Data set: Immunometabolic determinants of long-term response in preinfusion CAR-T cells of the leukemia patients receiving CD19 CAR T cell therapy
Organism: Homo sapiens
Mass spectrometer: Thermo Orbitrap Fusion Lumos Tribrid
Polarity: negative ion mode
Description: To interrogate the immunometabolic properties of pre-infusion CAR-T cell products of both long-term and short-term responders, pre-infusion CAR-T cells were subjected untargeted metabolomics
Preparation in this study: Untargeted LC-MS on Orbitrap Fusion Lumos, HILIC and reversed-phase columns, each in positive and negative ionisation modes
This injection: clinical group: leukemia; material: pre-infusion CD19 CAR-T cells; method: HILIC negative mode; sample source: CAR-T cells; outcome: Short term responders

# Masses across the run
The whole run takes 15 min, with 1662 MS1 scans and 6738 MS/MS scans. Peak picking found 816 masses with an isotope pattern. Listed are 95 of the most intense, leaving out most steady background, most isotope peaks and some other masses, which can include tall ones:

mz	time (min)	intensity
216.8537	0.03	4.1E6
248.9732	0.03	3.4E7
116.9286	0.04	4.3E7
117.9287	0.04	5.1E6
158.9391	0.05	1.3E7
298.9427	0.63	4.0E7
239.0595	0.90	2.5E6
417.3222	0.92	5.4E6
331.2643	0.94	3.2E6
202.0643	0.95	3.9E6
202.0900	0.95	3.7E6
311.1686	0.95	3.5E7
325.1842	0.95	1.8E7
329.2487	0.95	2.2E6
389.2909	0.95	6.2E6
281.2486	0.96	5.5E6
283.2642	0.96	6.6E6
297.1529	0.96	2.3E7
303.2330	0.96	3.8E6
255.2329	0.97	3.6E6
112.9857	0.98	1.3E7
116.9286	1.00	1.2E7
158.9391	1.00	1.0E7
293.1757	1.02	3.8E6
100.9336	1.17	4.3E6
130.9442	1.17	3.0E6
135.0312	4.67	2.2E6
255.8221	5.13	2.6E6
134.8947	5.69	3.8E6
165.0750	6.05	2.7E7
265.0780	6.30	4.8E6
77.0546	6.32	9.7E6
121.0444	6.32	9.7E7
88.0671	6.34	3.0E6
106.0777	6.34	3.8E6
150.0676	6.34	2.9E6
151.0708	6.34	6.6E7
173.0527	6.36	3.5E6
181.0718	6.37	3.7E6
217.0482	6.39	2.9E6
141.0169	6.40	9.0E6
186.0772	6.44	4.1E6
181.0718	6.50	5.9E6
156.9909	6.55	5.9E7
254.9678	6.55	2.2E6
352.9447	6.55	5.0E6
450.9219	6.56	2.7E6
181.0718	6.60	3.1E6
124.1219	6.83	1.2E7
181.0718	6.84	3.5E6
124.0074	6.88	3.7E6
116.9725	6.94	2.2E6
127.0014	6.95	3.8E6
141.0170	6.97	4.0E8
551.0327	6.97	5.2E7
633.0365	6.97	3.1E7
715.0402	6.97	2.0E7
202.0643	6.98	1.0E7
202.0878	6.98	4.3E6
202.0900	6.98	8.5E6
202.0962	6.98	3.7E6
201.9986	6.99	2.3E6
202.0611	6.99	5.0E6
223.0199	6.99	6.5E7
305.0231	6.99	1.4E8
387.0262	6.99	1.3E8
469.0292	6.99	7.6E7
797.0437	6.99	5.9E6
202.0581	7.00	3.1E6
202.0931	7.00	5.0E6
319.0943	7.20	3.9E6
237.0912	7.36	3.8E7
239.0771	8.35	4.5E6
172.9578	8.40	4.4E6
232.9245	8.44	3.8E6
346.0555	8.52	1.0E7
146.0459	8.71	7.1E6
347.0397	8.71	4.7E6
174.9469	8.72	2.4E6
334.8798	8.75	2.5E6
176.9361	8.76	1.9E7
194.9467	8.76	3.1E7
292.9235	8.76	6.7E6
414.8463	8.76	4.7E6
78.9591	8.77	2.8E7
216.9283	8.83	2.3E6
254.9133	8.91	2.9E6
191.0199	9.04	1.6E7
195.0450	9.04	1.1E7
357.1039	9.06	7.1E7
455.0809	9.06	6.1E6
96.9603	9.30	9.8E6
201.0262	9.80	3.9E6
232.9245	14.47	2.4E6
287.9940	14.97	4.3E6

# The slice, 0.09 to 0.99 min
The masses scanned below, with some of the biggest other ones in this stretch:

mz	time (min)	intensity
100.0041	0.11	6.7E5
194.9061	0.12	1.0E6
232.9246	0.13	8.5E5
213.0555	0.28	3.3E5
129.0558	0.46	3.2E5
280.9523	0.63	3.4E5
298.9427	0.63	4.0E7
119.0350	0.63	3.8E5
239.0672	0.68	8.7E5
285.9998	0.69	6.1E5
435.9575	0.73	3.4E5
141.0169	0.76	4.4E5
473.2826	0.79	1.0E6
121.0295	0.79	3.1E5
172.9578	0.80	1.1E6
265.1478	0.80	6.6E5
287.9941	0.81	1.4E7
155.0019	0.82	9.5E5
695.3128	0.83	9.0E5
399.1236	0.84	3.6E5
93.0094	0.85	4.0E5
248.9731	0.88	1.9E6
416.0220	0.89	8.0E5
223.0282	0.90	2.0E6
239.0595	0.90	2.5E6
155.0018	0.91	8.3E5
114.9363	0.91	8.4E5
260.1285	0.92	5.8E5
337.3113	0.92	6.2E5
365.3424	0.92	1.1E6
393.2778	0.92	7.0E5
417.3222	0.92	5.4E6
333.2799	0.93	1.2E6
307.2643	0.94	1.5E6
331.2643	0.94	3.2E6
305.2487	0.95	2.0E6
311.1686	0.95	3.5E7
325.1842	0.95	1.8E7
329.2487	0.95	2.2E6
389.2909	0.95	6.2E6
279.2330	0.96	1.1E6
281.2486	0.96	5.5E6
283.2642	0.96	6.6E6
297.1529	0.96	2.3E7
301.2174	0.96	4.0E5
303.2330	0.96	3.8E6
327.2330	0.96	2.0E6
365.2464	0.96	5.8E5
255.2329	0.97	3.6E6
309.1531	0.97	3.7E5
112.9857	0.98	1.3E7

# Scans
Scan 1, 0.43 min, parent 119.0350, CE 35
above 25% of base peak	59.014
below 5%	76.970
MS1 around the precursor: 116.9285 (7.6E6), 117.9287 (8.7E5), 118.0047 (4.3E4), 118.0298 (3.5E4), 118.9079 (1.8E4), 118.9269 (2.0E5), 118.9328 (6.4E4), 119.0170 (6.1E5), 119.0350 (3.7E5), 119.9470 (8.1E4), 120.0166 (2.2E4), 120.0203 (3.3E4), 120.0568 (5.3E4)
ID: The ion is C4H7O4-.
Fragment ions: 59.014 = C2H3O2- (loss of C2H4O2)

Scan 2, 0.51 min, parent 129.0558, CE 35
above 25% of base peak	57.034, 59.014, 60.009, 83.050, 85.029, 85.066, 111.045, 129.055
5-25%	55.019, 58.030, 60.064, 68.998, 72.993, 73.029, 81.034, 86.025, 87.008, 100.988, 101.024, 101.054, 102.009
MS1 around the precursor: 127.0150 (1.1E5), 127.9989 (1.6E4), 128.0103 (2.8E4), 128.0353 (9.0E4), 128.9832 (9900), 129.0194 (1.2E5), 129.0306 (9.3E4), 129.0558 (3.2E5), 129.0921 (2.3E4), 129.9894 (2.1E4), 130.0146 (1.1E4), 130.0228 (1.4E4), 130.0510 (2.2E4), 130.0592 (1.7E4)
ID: The ion is C6H9O3-.
Fragment ions: 129.055 = C6H9O3- (precursor); 111.045 = C6H7O2- (loss of H2O); 101.024 = C4H5O3- (loss of C2H4); 87.008 = C3H3O3- (loss of C3H6); 85.066 = C5H9O- (loss of CO2); 85.029 = C4H5O2- (loss of C2H4O); 83.050 = C5H7O- (loss of CH2O2); 81.034 = C5H5O- (loss of CH4O2); 73.029 = C3H5O2- (loss of C3H4O); 72.993 = C2HO3- (loss of C4H8); 68.998 = C3HO2- (loss of C3H8O); 59.014 = C2H3O2- (loss of C4H6O); 57.034 = C3H5O- (loss of C3H4O2); 55.019 = C3H3O- (loss of C3H6O2)

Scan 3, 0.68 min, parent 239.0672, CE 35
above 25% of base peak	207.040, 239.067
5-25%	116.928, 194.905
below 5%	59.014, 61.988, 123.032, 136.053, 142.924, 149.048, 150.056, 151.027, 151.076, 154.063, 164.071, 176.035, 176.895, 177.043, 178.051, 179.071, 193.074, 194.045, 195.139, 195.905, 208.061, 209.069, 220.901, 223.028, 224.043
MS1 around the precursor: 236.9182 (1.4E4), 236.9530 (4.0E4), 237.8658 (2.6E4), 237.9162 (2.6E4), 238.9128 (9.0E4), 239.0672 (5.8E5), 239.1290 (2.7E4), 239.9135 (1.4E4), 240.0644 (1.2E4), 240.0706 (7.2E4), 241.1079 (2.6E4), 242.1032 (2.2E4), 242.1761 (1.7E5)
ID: Ion C10H11N2O5-, likely [M-H]- of C10H12N2O5; structure open.
Structure candidates for C10H12N2O5 [M-H]-, most likely first: Dinoterb, CC(C)(C)c1cc([N+](=O)[O-])cc([N+](=O)[O-])c1O 49%; 4-tert-butyl-2,6-dinitrophenol, CC(C)(C)c1cc([N+](=O)[O-])c(O)c([N+](=O)[O-])c1 12%; Dinoseb, CCC(C)c1cc([N+](=O)[O-])cc([N+](=O)[O-])c1O 6%; other 33%
Fragment ions: 239.067 = C10H11N2O5- (precursor); 207.040 = C9H7N2O4- (loss of CH4O); 194.045 = C9H8NO4- (loss of CH3NO); 178.051 = C9H8NO3- (loss of CH3NO2); 177.043 = C9H7NO3-•; 176.035 = C9H6NO3- (loss of CH5NO2); 164.071 = C9H10NO2- (loss of CHNO3); 151.076 = C9H11O2- (loss of CN2O3); 150.056 = C8H8NO2- (loss of C2H3NO3)

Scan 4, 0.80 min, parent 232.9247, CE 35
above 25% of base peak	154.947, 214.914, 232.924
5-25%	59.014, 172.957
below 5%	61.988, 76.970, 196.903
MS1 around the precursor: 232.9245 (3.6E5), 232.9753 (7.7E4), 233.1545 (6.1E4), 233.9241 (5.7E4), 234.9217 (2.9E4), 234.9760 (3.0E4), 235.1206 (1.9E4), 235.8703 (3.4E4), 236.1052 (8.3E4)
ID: Likely inorganic or metal-containing ion.

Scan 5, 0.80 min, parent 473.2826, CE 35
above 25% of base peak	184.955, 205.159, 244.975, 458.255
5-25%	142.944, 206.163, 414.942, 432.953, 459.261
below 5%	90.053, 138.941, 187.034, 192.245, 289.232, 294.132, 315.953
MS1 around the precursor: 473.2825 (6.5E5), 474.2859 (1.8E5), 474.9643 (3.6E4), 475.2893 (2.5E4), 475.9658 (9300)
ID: Ion C28H42O4P-, likely [M-H]- of C28H43O4P; structure open. Much of the strong signal is not assigned to this ion.

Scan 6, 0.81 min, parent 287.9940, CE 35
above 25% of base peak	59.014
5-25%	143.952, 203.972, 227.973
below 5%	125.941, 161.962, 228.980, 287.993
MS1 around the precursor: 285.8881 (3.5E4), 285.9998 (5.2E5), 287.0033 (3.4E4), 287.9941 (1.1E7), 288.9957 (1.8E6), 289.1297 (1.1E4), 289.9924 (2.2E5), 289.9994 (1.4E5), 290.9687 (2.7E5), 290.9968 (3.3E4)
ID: Low-mass fragments fit 59.014 C2H3O2-. Ranked ion formulas (unconfirmed): C8H8N3O5P2-, score 0.10; C8H6N3O7S-, score 0.08. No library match.

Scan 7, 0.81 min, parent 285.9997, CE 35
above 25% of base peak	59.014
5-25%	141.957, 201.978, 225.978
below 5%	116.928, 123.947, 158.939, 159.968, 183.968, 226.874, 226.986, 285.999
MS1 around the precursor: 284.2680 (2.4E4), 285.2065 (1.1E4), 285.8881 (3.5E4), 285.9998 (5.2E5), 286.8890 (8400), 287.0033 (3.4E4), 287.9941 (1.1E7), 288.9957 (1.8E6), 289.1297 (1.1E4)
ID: Low-mass fragments fit 59.014 C2H3O2-. Ranked ion formulas (unconfirmed): C5H10N3O7P2-, score 0.12. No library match.

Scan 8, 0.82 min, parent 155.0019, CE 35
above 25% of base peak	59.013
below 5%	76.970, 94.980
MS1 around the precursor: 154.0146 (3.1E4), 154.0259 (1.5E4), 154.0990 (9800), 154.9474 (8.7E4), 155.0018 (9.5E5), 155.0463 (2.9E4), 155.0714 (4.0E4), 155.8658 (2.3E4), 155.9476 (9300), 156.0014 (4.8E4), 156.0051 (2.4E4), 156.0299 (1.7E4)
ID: Ion formula probably C3H7O5S-. The call may need more than this one scan.
Structure candidates for C3H8O5S [M-H]-, most likely first: LLQ, O=S(=O)(O)CC(O)CO 45%; 2,2-dihydroxypropane-1-sulfonic acid, CC(O)(O)CS(=O)(=O)O 3%; other 52%
Fragment ions: 59.013 = C2H3O2- (loss of CH4O3S)

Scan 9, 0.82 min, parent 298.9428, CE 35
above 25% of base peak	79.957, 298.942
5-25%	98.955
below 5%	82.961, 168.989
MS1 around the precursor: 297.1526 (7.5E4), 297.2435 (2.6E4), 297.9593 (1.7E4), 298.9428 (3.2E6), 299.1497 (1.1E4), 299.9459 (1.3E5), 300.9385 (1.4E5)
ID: Likely inorganic or metal-containing ion.

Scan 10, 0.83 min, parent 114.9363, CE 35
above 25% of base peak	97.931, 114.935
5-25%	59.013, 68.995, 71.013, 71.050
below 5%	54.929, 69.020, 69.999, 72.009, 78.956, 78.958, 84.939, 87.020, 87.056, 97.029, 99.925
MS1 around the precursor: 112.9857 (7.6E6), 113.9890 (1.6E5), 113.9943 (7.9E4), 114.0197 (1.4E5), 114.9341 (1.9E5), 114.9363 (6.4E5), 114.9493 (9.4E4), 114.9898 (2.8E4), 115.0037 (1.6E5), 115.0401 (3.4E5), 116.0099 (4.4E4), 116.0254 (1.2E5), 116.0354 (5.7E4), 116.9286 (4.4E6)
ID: No confident formula. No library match. The spectrum may be mixed.

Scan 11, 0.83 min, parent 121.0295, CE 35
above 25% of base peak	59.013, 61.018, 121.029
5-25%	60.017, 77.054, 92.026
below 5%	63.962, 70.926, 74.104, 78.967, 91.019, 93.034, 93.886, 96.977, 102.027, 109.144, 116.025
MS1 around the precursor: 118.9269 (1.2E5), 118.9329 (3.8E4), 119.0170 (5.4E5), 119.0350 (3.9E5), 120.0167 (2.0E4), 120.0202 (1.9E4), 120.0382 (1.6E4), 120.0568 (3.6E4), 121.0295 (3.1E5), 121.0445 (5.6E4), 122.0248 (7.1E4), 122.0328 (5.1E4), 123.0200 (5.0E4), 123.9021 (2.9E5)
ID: Ion C7H5O2-, likely [M-H]- of C7H6O2; structure open.

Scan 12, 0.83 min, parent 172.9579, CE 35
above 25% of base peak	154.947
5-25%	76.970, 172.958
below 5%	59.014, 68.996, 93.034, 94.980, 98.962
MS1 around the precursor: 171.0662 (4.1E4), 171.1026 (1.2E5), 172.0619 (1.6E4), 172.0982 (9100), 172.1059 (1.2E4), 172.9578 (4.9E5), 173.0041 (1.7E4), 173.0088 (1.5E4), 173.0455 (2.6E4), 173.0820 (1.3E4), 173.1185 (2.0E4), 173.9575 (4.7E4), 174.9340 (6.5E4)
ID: Likely inorganic or metal-containing ion.

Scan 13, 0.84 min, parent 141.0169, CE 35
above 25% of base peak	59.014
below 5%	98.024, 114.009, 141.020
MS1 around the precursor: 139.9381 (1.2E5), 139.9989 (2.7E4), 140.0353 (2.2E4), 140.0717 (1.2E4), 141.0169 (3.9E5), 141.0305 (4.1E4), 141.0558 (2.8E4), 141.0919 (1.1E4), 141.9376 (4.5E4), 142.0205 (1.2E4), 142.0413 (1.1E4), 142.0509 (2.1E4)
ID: Ion C4H6NaO4-, likely [M+Na-2H]- of C4H8O4; structure open. Another ion of the same compound would help confirm this.
Fragment ions: 59.014 = C2H3O2- (loss of C2H3NaO2)

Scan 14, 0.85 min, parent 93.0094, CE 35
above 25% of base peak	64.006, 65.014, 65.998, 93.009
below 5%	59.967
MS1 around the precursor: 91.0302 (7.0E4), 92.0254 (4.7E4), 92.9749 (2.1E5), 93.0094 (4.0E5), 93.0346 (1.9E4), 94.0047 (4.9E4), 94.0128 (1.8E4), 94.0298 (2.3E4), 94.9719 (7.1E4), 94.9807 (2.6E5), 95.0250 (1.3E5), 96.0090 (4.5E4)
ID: Tentatively 2-(hydroxymethylidene)propanedinitrile, N#CC(C#N)=CO (C4H2N2O, [M-H]-).
Structure candidates for C4H2N2O [M-H]-, most likely first: 2-(hydroxymethylidene)propanedinitrile, N#CC(C#N)=CO 52%; other 48%
Fragment ions: 93.009 = C4HN2O- (precursor); 65.998 = C3NO- (loss of HCN); 65.014 = C3HN2- (loss of CO); 64.006 = C3N2-•

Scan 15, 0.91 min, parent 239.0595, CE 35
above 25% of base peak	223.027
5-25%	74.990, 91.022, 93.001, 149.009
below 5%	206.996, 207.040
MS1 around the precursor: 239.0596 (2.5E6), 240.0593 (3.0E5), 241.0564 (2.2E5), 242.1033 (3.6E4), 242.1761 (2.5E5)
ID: Formula only (level 4): C8H16O6S, [M-H]-.
Fragment ions: 223.027 = C7H11O6S- (loss of CH4); 149.009 = C4H5O6- (loss of C4H10S); 93.001 = C2H5O2S-; 91.022 = C3H7OS-; 74.990 = C2H3OS-

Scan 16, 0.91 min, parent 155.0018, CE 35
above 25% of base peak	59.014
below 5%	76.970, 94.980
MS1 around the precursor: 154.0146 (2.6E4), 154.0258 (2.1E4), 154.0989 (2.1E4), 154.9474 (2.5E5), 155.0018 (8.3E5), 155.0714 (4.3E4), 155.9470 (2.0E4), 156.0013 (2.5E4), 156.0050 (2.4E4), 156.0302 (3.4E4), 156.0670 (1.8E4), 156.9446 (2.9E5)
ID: Ion formula probably C3H7O5S-. The call may need more than this one scan.
Structure candidates for C3H8O5S [M-H]-, most likely first: LLQ, O=S(=O)(O)CC(O)CO 45%; 2,2-dihydroxypropane-1-sulfonic acid, CC(O)(O)CS(=O)(=O)O 3%; other 52%
Fragment ions: 59.014 = C2H3O2- (loss of CH4O3S)

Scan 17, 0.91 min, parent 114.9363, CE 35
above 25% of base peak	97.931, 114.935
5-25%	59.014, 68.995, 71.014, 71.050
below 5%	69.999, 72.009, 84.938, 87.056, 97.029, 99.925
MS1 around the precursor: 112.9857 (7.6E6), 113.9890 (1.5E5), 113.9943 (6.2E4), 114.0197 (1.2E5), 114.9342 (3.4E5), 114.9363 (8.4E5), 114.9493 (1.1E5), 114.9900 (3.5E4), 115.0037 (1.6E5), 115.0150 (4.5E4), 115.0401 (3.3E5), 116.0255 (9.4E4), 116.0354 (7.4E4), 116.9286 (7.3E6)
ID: No confident formula. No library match. The spectrum may be mixed.

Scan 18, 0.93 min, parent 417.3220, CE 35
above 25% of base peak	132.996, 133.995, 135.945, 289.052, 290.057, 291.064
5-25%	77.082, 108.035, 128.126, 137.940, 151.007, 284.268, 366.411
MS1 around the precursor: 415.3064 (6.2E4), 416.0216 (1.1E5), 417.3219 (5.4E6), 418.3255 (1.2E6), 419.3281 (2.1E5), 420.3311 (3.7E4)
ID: Ion formula probably C23H45O6-. A better scan would help confirm this. Much of the strong signal is not assigned to this ion.

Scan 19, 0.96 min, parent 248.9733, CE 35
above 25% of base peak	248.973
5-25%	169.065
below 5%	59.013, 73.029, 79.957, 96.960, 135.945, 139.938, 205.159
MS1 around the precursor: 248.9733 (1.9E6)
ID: No confident formula. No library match.

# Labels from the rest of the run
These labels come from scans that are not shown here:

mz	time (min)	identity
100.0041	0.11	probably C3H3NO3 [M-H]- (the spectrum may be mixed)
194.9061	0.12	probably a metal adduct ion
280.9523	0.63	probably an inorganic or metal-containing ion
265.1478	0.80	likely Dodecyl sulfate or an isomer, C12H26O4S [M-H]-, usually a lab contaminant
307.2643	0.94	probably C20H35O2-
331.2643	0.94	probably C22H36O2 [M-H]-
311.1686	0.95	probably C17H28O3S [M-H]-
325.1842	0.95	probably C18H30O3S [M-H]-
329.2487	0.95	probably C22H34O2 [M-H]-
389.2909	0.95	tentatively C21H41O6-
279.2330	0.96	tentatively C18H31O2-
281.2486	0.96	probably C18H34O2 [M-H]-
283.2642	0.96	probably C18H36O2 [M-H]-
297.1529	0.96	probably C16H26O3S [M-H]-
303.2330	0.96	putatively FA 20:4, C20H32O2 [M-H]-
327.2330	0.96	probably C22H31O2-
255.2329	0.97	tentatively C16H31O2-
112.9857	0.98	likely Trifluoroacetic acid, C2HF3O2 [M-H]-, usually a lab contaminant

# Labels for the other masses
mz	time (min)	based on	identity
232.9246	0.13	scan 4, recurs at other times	probably an inorganic or metal-containing ion (perhaps background, or a peak's tail)
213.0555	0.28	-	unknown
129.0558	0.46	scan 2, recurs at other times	C6H9O3- (perhaps background, or a peak's tail)
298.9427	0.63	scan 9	probably an inorganic or metal-containing ion
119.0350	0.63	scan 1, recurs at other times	C4H7O4- (perhaps background, or a peak's tail)
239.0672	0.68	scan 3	probably C10H12N2O5 [M-H]-
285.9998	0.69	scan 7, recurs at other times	unknown (perhaps background, or a peak's tail)
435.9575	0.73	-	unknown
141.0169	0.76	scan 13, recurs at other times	probably C4H8O4 [M+Na-2H]- (perhaps background, or a peak's tail)
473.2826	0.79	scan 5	probably C28H43O4P [M-H]- (the spectrum may be mixed)
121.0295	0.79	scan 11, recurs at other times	probably C7H6O2 [M-H]- (perhaps background, or a peak's tail)
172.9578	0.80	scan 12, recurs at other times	probably an inorganic or metal-containing ion (perhaps background, or a peak's tail)
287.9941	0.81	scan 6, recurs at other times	unknown (perhaps background, or a peak's tail)
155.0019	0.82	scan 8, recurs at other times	tentatively C3H7O5S- (perhaps background, or a peak's tail)
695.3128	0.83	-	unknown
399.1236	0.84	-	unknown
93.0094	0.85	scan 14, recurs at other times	tentatively 2-(hydroxymethylidene)propanedinitrile, C4H2N2O [M-H]- (perhaps background, or a peak's tail)
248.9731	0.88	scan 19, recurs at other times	unknown (perhaps background, or a peak's tail)
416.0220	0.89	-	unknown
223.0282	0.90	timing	probably an in-source fragment of the molecule that gives 239.0595 (C8H16O6S)
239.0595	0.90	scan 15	probably C8H16O6S [M-H]-
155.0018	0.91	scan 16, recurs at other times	tentatively C3H7O5S- (perhaps background, or a peak's tail)
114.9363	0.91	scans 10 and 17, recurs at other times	unknown (perhaps background, or a peak's tail)
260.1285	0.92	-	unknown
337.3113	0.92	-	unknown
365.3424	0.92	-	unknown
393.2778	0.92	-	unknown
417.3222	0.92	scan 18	tentatively C23H45O6- (the spectrum may be mixed)
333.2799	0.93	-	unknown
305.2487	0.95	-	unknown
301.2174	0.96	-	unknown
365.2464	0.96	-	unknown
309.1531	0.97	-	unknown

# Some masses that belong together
- At 0.90 min, 2 masses probably come from one molecule, C8H16O6S: 239.0595 [M-H]- and 223.0282 fragment.